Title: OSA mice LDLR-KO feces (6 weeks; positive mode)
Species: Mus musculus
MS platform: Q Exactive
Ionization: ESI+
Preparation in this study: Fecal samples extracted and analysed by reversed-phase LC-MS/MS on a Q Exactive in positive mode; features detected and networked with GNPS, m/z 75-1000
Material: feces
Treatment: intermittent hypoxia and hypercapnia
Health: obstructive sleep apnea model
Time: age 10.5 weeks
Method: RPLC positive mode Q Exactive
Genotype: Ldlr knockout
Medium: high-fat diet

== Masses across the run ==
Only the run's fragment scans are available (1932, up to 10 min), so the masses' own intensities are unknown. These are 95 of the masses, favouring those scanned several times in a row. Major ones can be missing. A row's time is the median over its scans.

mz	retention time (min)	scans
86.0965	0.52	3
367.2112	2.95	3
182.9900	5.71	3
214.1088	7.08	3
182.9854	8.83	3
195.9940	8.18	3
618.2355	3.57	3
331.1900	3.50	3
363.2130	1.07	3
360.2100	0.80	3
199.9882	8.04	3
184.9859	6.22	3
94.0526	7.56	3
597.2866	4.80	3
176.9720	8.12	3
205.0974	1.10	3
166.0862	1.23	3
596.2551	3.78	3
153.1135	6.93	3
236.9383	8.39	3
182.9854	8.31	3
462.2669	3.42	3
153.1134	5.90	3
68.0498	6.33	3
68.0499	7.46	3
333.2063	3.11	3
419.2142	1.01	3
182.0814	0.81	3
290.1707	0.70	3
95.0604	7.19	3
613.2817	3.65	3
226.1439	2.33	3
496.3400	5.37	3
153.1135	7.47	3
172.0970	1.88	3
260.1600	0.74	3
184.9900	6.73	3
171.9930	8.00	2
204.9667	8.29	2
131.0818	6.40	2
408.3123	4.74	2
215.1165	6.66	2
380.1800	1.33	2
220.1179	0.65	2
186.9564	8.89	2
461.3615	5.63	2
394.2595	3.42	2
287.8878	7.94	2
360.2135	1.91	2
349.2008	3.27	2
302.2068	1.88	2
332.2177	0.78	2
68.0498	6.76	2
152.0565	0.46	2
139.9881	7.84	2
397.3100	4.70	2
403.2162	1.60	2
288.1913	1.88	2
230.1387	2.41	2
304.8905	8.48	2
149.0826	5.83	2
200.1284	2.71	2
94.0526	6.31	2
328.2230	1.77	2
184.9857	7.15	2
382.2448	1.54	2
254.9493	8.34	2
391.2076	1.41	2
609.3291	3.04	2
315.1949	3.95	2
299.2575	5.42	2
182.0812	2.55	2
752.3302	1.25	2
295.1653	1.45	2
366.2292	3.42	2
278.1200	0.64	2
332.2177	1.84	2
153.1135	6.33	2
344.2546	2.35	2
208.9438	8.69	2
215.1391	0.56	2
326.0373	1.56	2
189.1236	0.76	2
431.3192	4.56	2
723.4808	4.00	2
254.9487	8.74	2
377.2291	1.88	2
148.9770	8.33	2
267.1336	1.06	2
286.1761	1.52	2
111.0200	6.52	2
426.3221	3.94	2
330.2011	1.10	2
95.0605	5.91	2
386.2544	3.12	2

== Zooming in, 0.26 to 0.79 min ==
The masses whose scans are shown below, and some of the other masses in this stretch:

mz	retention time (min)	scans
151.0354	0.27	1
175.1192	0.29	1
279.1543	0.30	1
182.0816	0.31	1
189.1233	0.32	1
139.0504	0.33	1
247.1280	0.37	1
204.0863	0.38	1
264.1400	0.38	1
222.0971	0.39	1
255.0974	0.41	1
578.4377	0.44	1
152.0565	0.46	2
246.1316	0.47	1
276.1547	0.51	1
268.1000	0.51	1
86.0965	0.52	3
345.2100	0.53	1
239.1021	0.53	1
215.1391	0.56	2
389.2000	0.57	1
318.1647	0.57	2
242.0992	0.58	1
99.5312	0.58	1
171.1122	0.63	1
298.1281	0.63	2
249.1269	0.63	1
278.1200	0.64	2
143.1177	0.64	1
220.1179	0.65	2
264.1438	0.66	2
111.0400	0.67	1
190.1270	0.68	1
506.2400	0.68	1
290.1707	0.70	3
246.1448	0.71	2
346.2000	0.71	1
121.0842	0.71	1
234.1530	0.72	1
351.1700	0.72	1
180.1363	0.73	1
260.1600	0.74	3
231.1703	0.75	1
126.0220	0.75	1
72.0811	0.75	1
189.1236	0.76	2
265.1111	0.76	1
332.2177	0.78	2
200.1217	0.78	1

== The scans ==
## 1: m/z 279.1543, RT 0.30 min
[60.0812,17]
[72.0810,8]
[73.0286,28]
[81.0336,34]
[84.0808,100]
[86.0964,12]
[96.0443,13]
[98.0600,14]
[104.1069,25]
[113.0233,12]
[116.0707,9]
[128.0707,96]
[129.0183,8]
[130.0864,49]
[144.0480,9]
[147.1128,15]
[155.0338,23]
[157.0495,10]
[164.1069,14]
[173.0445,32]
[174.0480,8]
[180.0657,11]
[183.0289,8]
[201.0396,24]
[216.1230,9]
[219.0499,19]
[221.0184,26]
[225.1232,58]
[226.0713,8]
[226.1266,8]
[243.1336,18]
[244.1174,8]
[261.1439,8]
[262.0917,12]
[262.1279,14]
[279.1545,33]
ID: Ion C11H23N2O6+, likely [M+H]+ of C11H22N2O6; structure open.
Fragment ions: 60.0812 C3H10N+; 72.0810 C4H10N+; 73.0286 C3H5O2+; 81.0336 C5H5O+; 84.0808 C5H10N+; 86.0964 C5H12N+; 96.0443 C5H6NO+; 98.0600 C5H8NO+; 104.1069 C5H14NO+; 113.0233 C5H5O3+; 116.0707 C5H10NO2+; 128.0707 C6H10NO2+; 129.0183 C5H5O4+; 130.0864 C6H12NO2+; 147.1128 C6H15N2O2+; 164.1069 C10H14NO+; 180.0657 C9H10NO3+; 216.1230 C10H18NO4+ (CH5NO2 lost); 225.1232 C11H17N2O3+ (3 H2O lost); 243.1336 C11H19N2O4+ (2 H2O lost); 244.1174 C11H18NO5+ (H2O + NH3 lost); 261.1439 C11H21N2O5+ (H2O lost); 262.1279 C11H20NO6+ (NH3 lost); 279.1545 C11H23N2O6+ (precursor)
Ranked candidates for C11H22N2O6 [M+H]+: NC(CCCCNCC(=O)C(O)C(O)CO)C(=O)O (40%); NC(CCCCNCC1(O)OCC(O)C1O)C(=O)O (23%); not listed (37%)

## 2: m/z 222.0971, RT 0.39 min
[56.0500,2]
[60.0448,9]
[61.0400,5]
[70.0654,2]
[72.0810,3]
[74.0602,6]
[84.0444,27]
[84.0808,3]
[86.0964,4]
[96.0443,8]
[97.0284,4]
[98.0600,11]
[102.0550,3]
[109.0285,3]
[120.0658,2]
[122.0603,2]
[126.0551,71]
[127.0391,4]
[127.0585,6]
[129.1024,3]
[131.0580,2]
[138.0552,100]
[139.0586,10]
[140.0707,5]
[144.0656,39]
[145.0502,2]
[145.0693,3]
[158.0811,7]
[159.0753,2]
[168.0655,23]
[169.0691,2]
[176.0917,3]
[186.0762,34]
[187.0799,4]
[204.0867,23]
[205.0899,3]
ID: Neutral formula C8H15NO6 ([M+H]+); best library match N-acetylglucosamine, SMILES CC(=O)NC1C(O)OC(CO)C(O)C1O. Ambiguous: N-Acetyl-D-Mannosamine (CC(=O)NC(C=O)C(O)C(O)C(O)CO) fits too.
Fragment ions: 60.0448 C2H6NO+; 84.0444 C4H6NO+; 96.0443 C5H6NO+; 97.0284 C5H5O2+; 98.0600 C5H8NO+; 109.0285 C6H5O2+; 126.0551 C6H8NO2+; 127.0391 C6H7O3+; 138.0552 C7H8NO2+; 144.0656 C6H10NO3+ (C2H6O3 lost); 168.0655 C8H10NO3+ (3 H2O lost); 186.0762 C8H12NO4+ (2 H2O lost); 204.0867 C8H14NO5+ (H2O lost)

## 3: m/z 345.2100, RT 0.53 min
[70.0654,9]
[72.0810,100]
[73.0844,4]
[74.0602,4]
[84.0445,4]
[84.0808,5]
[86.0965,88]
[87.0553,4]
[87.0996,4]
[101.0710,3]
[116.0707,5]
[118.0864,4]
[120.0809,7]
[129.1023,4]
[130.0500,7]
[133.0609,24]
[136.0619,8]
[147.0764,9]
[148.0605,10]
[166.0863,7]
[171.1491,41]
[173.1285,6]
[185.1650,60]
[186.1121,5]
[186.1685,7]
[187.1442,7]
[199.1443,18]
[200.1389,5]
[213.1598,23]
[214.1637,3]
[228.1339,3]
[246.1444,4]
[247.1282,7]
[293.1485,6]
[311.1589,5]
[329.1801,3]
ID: Small ions: 147.0764 C5H11N2O3+, 130.0500 C5H8NO3+, 120.0809 C8H10N+, 116.0707 C5H10NO2+, 86.0965 C5H12N+, 72.0810 C4H10N+, 70.0654 C4H8N+.

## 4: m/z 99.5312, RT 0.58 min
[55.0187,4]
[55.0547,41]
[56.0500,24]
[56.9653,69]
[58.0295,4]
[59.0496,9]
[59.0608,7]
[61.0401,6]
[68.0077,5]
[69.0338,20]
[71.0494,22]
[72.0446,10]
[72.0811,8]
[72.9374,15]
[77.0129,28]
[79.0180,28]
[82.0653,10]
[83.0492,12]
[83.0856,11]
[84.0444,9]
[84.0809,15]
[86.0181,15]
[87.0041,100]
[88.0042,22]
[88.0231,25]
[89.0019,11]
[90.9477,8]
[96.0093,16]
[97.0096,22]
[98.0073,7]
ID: Not annotated.

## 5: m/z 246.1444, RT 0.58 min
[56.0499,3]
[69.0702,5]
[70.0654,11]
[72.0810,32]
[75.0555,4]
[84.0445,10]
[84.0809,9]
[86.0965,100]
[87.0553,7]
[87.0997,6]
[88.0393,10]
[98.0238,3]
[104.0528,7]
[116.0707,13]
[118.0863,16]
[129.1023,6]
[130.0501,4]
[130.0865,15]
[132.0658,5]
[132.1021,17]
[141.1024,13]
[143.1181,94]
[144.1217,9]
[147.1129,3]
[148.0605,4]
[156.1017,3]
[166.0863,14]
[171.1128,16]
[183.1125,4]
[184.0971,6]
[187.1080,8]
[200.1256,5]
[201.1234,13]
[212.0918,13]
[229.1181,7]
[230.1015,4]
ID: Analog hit: Gly-Ile | CCC(C)C(NC(=O)CN)C(=O)O | [M+H]+ | delta +57.0215 | +C2H3NO. So [M+H]+ of C10H19N3O4. The formula is firmer than the structure.
Fragment ions: 56.0499 C3H6N+; 69.0702 C5H9+; 70.0654 C4H8N+; 72.0810 C4H10N+; 75.0555 C2H7N2O+; 84.0445 C4H6NO+; 84.0809 C5H10N+; 86.0965 C5H12N+; 88.0393 C3H6NO2+; 116.0707 C5H10NO2+; 118.0863 C5H12NO2+; 129.1023 C6H13N2O+; 130.0501 C5H8NO3+; 130.0865 C6H12NO2+; 132.1021 C6H14NO2+; 141.1024 C7H13N2O+; 143.1181 C7H15N2O+; 147.1129 C6H15N2O2+ (C4H5NO2 lost); 171.1128 C8H15N2O2+ (C2H5NO2 lost); 183.1125 C9H15N2O2+ (CH5NO2 lost); 187.1080 C8H15N2O3+ (C2H5NO lost); 201.1234 C9H17N2O3+ (CH3NO lost); 229.1181 C10H17N2O4+ (NH3 lost)

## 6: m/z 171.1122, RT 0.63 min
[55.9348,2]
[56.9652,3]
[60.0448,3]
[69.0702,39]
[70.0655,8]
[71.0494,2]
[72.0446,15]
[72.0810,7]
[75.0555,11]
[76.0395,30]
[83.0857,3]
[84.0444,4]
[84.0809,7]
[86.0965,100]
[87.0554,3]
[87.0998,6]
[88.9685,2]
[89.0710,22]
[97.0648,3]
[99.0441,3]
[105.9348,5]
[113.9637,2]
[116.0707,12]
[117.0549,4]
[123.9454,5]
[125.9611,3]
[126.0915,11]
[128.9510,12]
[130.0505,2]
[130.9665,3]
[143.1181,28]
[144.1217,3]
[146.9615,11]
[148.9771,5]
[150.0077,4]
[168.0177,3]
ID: Ion C8H15N2O2+, likely [M+H]+ of C8H14N2O2; structure open.
Fragment ions: 69.0702 C5H9+; 70.0655 C4H8N+; 72.0446 C3H6NO+ (C5H9NO lost); 72.0810 C4H10N+ (C4H5NO2 lost); 75.0555 C2H7N2O+ (C6H8O lost); 76.0395 C2H6NO2+ (C6H9N lost); 84.0809 C5H10N+ (C3H5NO2 lost); 86.0965 C5H12N+ (C3H3NO2 lost); 89.0710 C3H9N2O+ (C5H6O lost); 116.0707 C5H10NO2+ (C3H5N lost); 126.0915 C7H12NO+ (CH3NO lost); 143.1181 C7H15N2O+ (CO lost)

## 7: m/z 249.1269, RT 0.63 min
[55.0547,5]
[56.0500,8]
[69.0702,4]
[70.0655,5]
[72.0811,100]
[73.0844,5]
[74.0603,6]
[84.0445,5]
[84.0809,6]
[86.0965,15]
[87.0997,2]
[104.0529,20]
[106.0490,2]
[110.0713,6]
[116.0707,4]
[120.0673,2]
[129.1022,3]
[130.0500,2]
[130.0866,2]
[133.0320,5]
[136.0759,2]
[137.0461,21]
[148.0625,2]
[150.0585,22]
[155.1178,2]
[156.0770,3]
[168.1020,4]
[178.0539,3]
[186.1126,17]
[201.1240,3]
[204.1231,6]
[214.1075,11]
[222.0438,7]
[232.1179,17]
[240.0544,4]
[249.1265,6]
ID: Best ion formula, uncertain: C10H21N2O3S+. This spectrum alone may not be enough to confirm it.
Fragment ions: 55.0547 C4H7+; 56.0500 C3H6N+; 69.0702 C5H9+; 70.0655 C4H8N+; 72.0811 C4H10N+; 74.0603 C3H8NO+; 84.0445 C4H6NO+; 84.0809 C5H10N+; 86.0965 C5H12N+; 104.0529 C4H10NS+; 133.0320 C5H9O2S+; 150.0585 C5H12NO2S+ (C5H9NO lost); 168.1020 C9H14NO2+; 186.1126 C9H16NO3+ (CH5NS lost); 249.1265 C10H21N2O3S+ (precursor)

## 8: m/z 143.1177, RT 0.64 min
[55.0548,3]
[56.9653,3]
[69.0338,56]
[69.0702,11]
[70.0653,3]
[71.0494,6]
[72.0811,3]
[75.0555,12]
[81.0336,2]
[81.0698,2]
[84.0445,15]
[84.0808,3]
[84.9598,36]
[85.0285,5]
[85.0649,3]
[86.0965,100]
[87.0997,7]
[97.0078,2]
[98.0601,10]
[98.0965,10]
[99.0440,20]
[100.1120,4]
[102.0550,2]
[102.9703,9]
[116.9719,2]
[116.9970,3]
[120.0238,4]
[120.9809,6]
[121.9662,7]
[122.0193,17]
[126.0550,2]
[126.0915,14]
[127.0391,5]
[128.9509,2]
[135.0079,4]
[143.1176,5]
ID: Best ion formula, uncertain: C7H15N2O+.
Fragment ions: 69.0338 C4H5O+ (C3H10N2 lost); 69.0702 C5H9+ (C2H6N2O lost); 71.0494 C4H7O+ (C3H8N2 lost); 75.0555 C2H7N2O+ (C5H8 lost); 84.0445 C4H6NO+ (C3H9N lost); 86.0965 C5H12N+ (C2H3NO lost); 98.0601 C5H8NO+ (C2H7N lost); 98.0965 C6H12N+ (CH3NO lost); 126.0915 C7H12NO+ (NH3 lost); 143.1176 C7H15N2O+ (precursor)

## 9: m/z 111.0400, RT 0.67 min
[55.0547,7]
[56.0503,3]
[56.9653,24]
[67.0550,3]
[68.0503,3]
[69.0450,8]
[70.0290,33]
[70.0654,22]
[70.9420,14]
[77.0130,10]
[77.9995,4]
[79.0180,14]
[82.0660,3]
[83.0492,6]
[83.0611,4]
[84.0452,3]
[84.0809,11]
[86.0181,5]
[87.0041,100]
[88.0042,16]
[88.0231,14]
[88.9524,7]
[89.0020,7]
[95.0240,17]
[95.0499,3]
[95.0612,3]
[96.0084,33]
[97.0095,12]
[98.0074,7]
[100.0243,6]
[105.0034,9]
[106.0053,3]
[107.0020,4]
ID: No confident match or formula.

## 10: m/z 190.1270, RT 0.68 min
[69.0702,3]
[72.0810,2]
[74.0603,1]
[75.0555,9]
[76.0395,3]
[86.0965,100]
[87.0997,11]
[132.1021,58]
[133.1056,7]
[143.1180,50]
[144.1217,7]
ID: Ion C8H17N2O3+, likely [M+H]+ of C8H16N2O3; structure open. Likely class: Carboxylic acids and derivatives. The selected precursor is its M+1 isotope peak.

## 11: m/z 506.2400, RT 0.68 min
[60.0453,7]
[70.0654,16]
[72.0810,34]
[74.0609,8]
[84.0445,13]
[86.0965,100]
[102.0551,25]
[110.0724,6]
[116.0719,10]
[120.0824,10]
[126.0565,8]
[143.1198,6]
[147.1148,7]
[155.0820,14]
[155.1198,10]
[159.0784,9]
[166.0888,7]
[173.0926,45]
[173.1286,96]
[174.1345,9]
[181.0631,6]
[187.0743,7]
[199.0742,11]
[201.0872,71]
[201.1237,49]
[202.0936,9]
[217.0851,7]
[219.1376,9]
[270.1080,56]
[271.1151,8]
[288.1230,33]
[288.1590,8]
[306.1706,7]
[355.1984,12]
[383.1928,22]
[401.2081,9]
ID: Small ions: 102.0551 C4H8NO2+, 86.0965 C5H12N+, 84.0445 C4H6NO+, 74.0609 C3H8NO+, 72.0810 C4H10N+, 70.0654 C4H8N+, 60.0453 C2H6NO+.

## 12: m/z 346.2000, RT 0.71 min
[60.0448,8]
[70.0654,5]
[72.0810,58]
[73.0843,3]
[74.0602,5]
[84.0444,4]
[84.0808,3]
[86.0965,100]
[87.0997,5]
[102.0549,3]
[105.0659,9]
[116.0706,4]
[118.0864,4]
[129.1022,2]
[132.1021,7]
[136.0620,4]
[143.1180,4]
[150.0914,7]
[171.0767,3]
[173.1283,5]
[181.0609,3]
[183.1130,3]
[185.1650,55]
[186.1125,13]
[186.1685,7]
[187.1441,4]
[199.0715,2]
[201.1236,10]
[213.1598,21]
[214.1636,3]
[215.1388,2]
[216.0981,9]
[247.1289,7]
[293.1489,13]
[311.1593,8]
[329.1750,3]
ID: Ion C15H28N3O6+, likely [M+H]+ of C15H27N3O6; structure open.
Fragment ions: 60.0448 C2H6NO+; 70.0654 C4H8N+; 72.0810 C4H10N+; 74.0602 C3H8NO+; 84.0444 C4H6NO+; 86.0965 C5H12N+; 105.0659 C3H9N2O2+; 118.0864 C5H12NO2+; 132.1021 C6H14NO2+; 150.0914 C9H12NO+; 173.1283 C8H17N2O2+; 185.1650 C10H21N2O+; 186.1125 C9H16NO3+; 201.1236 C9H17N2O3+; 213.1598 C11H21N2O2+; 216.0981 C8H14N3O4+; 247.1289 C10H19N2O5+ (C5H9NO lost); 293.1489 C15H21N2O4+ (2 H2O + NH3 lost); 311.1593 C15H23N2O5+ (H2O + NH3 lost)
Ranked candidates for C15H27N3O6 [M+H]+: Val-Leu-Asp, CC(C)CC(NC(=O)C(N)C(C)C)C(=O)NC(CC(=O)O)C(=O)O (11%); Val-Ile-Asp, CCC(C)C(NC(=O)C(N)C(C)C)C(=O)NC(CC(=O)O)C(=O)O (5%); Leu-Val-Asp, CC(C)CC(N)C(=O)NC(C(=O)NC(CC(=O)O)C(=O)O)C(C)C (3%); not listed (81%)

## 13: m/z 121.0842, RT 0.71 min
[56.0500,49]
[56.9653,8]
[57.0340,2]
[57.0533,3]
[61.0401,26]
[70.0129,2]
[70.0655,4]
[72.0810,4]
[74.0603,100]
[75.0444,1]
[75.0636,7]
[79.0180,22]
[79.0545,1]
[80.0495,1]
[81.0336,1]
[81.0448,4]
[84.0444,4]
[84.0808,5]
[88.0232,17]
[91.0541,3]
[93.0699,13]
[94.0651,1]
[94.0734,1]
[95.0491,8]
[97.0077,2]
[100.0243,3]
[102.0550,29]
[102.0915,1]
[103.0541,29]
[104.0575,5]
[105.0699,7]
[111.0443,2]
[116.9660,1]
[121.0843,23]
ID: Composition C8H10N+; not identified further. The selected precursor is its M+1 isotope peak.

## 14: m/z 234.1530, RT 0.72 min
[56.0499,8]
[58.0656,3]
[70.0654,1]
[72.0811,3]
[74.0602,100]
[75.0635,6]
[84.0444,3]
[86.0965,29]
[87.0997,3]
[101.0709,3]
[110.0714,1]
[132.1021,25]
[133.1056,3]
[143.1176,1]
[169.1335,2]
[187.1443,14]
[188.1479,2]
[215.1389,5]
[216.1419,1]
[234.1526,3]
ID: Tentatively Ile-Thr, CCC(C)C(N)C(=O)NC(C(=O)O)C(C)O or a related isomer (C10H20N2O4, [M+H]+). The selected precursor is its M+1 isotope peak.

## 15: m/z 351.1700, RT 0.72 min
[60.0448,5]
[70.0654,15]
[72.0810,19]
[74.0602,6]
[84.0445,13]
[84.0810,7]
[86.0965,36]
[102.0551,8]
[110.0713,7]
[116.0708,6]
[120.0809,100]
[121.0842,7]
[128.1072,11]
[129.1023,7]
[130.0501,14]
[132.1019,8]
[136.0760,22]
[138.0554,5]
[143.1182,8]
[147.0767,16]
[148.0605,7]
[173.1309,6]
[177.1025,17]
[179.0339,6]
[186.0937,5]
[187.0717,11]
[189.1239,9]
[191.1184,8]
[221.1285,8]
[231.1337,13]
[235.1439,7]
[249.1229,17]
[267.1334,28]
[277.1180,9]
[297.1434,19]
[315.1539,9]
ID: Small ions: 147.0767 C5H11N2O3+, 143.1182 C7H15N2O+, 138.0554 C7H8NO2+, 136.0760 C8H10NO+, 130.0501 C5H8NO3+, 128.1072 C7H14NO+, 120.0809 C8H10N+, 116.0708 C5H10NO2+, 102.0551 C4H8NO2+, 86.0965 C5H12N+, 84.0810 C5H10N+, 84.0445 C4H6NO+, 74.0602 C3H8NO+, 72.0810 C4H10N+, 70.0654 C4H8N+, 60.0448 C2H6NO+.

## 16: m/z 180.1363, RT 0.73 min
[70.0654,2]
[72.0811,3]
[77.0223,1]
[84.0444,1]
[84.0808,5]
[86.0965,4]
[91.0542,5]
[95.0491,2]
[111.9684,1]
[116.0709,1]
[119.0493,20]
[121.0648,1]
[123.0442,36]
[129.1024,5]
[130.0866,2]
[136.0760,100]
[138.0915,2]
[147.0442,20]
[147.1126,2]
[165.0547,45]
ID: Small ions: 84.0808 C5H10N+.

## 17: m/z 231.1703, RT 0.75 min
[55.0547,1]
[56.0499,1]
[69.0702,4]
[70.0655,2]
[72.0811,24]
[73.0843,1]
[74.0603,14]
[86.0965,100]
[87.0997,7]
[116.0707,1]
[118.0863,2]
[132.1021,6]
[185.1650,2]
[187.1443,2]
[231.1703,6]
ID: Tentatively H-Ile-Val-OH, CCC(C)C(N)C(=O)NC(C(=O)O)C(C)C or a related isomer (C11H22N2O3, [M+H]+). Likely class: Carboxylic acids and derivatives.
Fragment ions: 72.0811 C4H10N+; 74.0603 C3H8NO+; 86.0965 C5H12N+; 132.1021 C6H14NO2+ (C5H9NO lost); 231.1703 C11H23N2O3+ (precursor)

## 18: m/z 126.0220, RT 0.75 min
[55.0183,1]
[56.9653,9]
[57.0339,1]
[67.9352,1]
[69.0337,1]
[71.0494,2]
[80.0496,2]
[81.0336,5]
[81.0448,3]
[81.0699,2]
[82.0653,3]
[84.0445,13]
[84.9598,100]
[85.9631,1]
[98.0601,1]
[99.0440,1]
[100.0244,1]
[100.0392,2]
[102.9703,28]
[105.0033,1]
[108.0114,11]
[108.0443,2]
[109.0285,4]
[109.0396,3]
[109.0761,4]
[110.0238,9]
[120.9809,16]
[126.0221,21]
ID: Composition C2H8NO3S+; not identified further. Some main peaks are unassigned, so the spectrum may be mixed.

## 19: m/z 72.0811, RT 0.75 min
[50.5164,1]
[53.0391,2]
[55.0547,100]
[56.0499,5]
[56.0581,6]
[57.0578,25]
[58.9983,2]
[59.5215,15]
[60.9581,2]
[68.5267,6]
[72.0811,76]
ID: Best ion formula, uncertain: C4H10N+. Possibly formed in the source.
Fragment ions: 55.0547 C4H7+ (NH3 lost); 56.0499 C3H6N+ (CH4 lost); 72.0811 C4H10N+ (precursor)

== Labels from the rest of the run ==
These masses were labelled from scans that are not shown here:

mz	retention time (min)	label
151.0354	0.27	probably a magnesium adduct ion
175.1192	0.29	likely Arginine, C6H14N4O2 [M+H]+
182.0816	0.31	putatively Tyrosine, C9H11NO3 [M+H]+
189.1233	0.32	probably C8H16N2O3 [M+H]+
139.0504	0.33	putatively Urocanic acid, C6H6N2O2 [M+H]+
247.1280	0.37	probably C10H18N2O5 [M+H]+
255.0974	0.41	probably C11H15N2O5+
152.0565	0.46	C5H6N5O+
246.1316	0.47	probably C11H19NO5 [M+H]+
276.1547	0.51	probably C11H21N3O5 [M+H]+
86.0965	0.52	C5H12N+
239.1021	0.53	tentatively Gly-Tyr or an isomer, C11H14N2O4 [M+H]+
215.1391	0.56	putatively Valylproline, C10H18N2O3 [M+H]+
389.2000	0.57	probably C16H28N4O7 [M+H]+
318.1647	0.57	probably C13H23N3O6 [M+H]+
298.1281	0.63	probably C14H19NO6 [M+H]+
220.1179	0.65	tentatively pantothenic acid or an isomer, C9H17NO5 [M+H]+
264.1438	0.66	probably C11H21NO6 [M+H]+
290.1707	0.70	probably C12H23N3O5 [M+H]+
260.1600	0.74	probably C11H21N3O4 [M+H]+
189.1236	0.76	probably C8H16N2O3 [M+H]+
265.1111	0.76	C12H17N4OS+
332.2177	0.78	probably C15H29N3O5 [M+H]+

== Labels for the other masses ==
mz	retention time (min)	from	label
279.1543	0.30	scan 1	probably C11H22N2O6 [M+H]+
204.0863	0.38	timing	probably [M+H-H2O]+ of the molecule that gives 222.0971 (putatively N-acetylglucosamine or an isomer)
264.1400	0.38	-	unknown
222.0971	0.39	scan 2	putatively N-acetylglucosamine or an isomer, C8H15NO6 [M+H]+
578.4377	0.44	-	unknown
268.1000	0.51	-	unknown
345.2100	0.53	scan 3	unknown
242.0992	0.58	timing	probably [M+Na]+ of the molecule that gives 220.1179 (tentatively pantothenic acid or an isomer)
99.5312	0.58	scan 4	unknown
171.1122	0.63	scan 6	probably C8H14N2O2 [M+H]+
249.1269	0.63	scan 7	tentatively C10H21N2O3S+
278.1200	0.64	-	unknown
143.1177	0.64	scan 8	tentatively C7H15N2O+
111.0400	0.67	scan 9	unknown
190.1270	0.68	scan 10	perhaps an isotope peak of C8H17N2O3+
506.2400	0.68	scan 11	unknown
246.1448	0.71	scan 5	probably C10H19N3O4 [M+H]+
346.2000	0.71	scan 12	probably C15H27N3O6 [M+H]+
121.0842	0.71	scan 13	perhaps an isotope peak of C8H10N+
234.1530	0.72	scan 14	perhaps an isotope peak of C10H21N2O4+
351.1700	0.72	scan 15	unknown
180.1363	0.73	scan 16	unknown
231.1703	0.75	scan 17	tentatively H-Ile-Val-OH or an isomer, C11H22N2O3 [M+H]+
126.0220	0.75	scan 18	probably C2H8NO3S+ (the spectrum may be mixed)
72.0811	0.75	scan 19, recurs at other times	tentatively C4H10N+ (perhaps background, or a peak's tail)
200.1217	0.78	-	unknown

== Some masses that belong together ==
- At 0.39 min, 2 masses probably come from one molecule, putatively N-acetylglucosamine or an isomer (C8H15NO6): 222.0971 [M+H]+ and 204.0863 [M+H-H2O]+.
- At 0.65 min, 2 masses probably come from one molecule, tentatively pantothenic acid or an isomer (C9H17NO5): 220.1179 [M+H]+ and 242.0992 [M+Na]+.